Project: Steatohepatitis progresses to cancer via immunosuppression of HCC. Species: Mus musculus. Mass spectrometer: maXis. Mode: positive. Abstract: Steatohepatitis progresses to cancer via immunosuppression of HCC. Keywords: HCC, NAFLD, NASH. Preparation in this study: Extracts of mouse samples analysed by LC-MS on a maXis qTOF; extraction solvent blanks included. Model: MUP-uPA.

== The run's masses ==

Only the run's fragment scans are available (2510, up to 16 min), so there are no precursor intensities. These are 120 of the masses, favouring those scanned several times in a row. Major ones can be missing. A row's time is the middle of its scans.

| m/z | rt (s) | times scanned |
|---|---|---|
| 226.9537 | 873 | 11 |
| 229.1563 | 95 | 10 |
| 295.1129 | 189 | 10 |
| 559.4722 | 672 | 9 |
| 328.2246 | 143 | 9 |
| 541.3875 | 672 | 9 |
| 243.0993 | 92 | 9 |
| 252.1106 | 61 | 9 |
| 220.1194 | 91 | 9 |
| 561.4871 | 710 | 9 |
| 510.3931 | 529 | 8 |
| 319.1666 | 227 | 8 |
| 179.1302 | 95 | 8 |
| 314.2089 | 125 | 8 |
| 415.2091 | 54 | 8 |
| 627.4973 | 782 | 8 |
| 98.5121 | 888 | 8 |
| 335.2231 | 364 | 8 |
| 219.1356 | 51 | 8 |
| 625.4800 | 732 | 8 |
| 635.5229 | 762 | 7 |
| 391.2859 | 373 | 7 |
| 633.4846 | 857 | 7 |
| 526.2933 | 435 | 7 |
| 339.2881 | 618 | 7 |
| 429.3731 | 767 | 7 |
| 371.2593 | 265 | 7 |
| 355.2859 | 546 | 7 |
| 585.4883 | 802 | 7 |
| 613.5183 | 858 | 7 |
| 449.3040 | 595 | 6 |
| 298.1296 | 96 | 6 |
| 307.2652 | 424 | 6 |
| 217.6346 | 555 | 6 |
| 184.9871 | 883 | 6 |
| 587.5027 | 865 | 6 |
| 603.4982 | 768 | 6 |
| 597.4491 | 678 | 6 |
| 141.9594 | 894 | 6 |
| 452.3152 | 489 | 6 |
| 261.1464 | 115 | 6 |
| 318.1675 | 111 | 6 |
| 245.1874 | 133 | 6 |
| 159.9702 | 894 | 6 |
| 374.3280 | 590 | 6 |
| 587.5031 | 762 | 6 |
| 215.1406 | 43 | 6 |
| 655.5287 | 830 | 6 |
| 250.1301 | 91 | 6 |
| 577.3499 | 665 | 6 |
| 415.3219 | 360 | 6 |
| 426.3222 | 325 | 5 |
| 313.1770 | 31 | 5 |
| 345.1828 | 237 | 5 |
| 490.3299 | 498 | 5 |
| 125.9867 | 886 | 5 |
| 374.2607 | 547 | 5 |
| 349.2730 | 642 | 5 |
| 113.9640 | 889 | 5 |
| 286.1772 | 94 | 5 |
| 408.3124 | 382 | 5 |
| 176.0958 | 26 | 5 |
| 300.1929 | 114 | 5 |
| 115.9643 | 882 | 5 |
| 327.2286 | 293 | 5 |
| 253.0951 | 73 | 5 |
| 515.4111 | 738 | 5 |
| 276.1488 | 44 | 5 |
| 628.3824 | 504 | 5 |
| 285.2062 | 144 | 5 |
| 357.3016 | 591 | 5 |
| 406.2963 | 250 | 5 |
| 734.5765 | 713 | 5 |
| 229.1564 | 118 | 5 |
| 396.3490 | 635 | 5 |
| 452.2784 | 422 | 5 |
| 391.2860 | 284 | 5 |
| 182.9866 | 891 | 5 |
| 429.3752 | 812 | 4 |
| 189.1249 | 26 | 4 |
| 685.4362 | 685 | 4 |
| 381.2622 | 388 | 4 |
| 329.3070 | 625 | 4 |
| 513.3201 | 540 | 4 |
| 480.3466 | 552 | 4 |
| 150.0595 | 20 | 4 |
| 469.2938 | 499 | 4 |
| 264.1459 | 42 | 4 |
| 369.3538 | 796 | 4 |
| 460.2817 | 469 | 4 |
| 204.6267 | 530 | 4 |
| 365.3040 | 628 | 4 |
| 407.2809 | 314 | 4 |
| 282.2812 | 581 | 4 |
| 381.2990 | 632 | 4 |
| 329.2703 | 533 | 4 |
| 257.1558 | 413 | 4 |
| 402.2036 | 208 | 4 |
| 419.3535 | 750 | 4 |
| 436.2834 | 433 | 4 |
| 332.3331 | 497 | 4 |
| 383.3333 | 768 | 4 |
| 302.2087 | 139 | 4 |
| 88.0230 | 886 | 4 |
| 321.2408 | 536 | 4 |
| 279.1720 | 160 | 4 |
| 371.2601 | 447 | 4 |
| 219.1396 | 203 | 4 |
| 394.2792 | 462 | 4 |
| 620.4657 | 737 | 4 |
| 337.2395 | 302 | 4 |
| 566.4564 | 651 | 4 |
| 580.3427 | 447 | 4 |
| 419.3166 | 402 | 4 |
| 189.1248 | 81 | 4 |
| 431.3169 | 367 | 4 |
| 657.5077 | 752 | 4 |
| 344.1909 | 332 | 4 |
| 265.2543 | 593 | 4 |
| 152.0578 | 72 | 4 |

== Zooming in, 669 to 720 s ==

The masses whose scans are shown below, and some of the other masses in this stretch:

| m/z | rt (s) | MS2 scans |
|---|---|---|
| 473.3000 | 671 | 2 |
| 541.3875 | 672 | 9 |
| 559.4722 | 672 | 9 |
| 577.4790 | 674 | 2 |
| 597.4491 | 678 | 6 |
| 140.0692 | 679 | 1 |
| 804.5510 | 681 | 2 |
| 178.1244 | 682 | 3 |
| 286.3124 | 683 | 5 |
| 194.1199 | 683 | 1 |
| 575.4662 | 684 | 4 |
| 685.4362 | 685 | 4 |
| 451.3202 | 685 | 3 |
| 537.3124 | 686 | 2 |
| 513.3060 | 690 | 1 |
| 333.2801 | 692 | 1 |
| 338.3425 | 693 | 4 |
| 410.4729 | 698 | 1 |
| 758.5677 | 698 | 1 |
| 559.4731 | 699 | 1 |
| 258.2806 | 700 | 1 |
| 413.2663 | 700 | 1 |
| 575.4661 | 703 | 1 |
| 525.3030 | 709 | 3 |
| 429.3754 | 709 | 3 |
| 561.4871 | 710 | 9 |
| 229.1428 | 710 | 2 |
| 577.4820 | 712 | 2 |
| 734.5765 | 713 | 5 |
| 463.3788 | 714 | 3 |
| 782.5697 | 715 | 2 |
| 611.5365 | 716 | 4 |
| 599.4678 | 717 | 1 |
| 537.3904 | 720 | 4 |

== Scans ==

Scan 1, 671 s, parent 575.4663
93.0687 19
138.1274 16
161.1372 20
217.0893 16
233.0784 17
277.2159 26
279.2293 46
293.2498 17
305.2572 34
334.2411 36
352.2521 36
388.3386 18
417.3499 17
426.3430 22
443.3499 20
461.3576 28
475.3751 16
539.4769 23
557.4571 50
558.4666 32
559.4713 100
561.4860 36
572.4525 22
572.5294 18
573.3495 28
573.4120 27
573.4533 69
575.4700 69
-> Precursor loses H2O to 557.4571. Tentative composition C36H63O5+. A better scan would help confirm this.

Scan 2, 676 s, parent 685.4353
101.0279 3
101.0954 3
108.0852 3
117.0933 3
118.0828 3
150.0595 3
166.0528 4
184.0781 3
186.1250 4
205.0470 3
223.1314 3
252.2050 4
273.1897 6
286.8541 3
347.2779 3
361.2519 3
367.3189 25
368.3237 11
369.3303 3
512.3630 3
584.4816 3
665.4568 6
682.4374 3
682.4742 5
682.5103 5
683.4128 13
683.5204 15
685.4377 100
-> Composition C42H63NaO4P+; not identified further. Another ion of the same compound would help confirm this.

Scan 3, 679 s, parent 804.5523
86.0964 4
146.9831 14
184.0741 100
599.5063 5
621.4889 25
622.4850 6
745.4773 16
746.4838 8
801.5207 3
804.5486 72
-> Fragments: 746.4838 C40H70NNaO8P+, 745.4773 C41H71NaO8P+. Composition C44H80NNaO8P+; not identified further. (p = 0.98) Class: Glycerophospholipids.

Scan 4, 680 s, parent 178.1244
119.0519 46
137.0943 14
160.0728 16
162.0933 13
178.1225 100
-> Precursor loses C3H9N to 119.0519. Composition C11H16NO+; not identified further. A better scan would help confirm this.

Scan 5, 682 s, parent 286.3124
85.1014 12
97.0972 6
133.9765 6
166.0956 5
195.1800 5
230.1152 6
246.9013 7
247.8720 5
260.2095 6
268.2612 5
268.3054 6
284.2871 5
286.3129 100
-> Tentative composition C18H40NO+. A better scan would help confirm this.

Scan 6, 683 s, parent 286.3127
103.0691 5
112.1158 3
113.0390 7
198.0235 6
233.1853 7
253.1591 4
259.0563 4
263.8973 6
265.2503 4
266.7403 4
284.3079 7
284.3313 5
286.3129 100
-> Tentative composition C18H40NO+. A better scan would help confirm this.

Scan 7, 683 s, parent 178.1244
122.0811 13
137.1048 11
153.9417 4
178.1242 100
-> Tentative composition C11H16NO+. A better scan would help confirm this.

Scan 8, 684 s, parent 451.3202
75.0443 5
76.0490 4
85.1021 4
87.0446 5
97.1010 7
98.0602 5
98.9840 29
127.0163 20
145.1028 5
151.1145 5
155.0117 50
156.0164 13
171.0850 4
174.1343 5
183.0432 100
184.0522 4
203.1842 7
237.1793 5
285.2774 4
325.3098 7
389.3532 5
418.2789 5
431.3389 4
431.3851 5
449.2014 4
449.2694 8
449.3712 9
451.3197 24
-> Tentatively the lipid LPA O-20:1 (C23H47O6P, [M+H]+). A better scan would help confirm this. (p = 0.68)

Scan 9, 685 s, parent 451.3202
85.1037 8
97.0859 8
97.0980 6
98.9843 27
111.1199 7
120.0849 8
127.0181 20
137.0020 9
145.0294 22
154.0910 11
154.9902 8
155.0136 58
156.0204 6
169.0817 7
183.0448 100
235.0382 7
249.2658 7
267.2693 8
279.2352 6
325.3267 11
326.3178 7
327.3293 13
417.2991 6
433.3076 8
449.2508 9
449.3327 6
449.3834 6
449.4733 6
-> Tentative composition C23H48O6P+. A better scan would help confirm this.

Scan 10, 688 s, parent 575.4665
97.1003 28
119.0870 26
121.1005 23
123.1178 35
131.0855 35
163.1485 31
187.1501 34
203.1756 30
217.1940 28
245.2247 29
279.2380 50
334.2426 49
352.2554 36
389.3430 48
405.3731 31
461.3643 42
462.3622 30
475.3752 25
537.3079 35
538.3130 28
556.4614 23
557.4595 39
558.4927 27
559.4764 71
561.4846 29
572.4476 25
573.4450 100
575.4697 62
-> Precursor loses H2O to 557.4595. Tentative composition C36H63O5+. A better scan would help confirm this.

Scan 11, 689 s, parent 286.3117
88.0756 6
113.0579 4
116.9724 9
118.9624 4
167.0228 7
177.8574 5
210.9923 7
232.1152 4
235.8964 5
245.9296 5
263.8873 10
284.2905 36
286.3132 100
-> Tentative composition C18H40NO+. A better scan would help confirm this.

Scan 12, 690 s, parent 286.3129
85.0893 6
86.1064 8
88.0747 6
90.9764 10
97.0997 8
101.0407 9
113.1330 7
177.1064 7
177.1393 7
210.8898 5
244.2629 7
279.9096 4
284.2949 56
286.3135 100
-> Composition C18H40NO+; not identified further. A better scan would help confirm this.

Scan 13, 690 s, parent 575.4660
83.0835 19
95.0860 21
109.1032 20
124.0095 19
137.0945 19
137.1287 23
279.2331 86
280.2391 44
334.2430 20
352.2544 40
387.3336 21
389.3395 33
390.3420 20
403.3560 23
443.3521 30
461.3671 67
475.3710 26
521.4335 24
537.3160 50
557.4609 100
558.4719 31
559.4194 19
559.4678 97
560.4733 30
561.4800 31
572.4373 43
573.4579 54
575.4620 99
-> Precursor loses 3 H2O to 521.4335. By mass alone: 109.1032 C8H13+.

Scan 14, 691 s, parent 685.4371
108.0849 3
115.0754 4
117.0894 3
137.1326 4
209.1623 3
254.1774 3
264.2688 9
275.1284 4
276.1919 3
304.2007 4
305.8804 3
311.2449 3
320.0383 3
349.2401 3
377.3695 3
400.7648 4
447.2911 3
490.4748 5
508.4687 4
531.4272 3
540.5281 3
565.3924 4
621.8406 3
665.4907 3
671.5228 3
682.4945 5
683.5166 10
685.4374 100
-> Tentative composition C42H63NaO4P+. Another ion of the same compound would help confirm this.

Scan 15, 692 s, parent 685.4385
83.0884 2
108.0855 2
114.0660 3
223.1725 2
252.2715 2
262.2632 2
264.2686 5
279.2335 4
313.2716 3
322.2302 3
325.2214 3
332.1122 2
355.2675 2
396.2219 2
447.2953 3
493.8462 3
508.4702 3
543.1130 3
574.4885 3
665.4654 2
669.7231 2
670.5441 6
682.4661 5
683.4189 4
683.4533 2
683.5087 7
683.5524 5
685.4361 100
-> Composition C42H63NaO4P+; not identified further. Another ion of the same compound would help confirm this.

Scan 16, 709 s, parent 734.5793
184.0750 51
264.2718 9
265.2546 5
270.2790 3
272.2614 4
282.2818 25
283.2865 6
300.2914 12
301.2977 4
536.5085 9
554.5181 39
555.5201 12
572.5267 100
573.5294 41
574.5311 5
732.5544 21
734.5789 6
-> Assigned product ions: 572.5267 C34H70NO5+, 184.0750 C12H10NO+. Best formula C40H79NO10 as [M+H]+; not identified further.

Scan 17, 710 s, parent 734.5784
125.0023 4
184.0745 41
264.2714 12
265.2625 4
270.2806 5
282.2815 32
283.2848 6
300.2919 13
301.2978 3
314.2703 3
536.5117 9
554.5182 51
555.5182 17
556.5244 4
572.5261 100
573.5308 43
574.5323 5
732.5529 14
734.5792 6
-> Assigned product ions: 572.5261 C34H70NO5+, 554.5182 C34H68NO4+, 282.2815 C18H36NO+. Formula only (level 4): C40H79NO10, [M+H]+.

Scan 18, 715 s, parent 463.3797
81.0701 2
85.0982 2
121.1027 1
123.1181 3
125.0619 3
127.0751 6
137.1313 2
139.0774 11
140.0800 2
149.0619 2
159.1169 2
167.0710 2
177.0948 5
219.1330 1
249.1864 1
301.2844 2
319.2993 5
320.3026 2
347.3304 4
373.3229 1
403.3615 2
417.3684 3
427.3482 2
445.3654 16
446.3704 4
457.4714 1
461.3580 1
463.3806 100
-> Peaks explained: 445.3654 C29H49O3+, 347.3304 C24H43O+, 319.2993 C22H39O+, 139.0774 C8H11O2+, 127.0751 C7H11O2+, 123.1181 C9H15+. Tentative composition C29H51O4+. (p = 0.53)

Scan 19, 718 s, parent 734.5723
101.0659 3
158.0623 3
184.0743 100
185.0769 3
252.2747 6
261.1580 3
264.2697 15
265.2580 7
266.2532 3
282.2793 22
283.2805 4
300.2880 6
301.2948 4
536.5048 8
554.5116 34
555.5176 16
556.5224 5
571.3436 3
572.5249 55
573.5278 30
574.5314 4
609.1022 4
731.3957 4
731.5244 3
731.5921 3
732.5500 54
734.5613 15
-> Fragments: 573.5278 C38H69O3+, 282.2793 C18H36NO+, 184.0743 C5H15NO4P+. Fragments are those of a phosphatidylcholine. Mass fits PC 32:0, C40H80NO8P, as [M+H]+. Sum composition; the individual chains are not resolved.

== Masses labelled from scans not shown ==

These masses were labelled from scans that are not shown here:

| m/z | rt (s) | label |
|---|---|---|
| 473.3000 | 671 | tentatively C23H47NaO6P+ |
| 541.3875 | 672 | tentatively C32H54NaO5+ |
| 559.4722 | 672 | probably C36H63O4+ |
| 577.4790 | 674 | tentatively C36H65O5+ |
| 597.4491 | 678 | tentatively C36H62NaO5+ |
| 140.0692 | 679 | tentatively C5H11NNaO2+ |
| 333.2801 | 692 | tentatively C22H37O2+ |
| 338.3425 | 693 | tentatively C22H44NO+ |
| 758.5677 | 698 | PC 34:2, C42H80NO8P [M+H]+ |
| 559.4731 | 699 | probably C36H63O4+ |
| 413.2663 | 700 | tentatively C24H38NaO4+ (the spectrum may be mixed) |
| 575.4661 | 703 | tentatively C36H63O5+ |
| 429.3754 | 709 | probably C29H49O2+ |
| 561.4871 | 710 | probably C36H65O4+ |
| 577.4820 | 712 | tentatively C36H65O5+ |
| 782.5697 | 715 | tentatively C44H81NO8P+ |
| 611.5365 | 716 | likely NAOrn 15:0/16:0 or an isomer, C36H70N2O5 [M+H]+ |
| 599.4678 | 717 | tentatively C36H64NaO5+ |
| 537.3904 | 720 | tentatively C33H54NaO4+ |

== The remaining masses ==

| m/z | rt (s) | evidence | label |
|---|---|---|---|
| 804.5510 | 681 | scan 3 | C44H80NNaO8P+ |
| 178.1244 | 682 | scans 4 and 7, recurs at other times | probably C11H16NO+ (perhaps background, or a peak's tail) |
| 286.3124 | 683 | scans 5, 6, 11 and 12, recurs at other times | tentatively C18H40NO+ (perhaps background, or a peak's tail) |
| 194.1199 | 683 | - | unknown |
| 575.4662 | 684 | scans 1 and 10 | tentatively C36H63O5+ |
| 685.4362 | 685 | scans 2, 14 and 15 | probably C42H63NaO4P+ |
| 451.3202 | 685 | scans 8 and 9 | tentatively LPA O-20:1, C23H47O6P [M+H]+ |
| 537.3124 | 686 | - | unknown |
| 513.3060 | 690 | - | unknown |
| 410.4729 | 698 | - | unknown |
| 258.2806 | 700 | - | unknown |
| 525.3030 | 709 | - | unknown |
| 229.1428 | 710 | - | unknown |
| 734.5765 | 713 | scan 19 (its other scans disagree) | PC 32:0, C40H80NO8P [M+H]+ |
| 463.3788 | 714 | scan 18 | tentatively C29H51O4+ |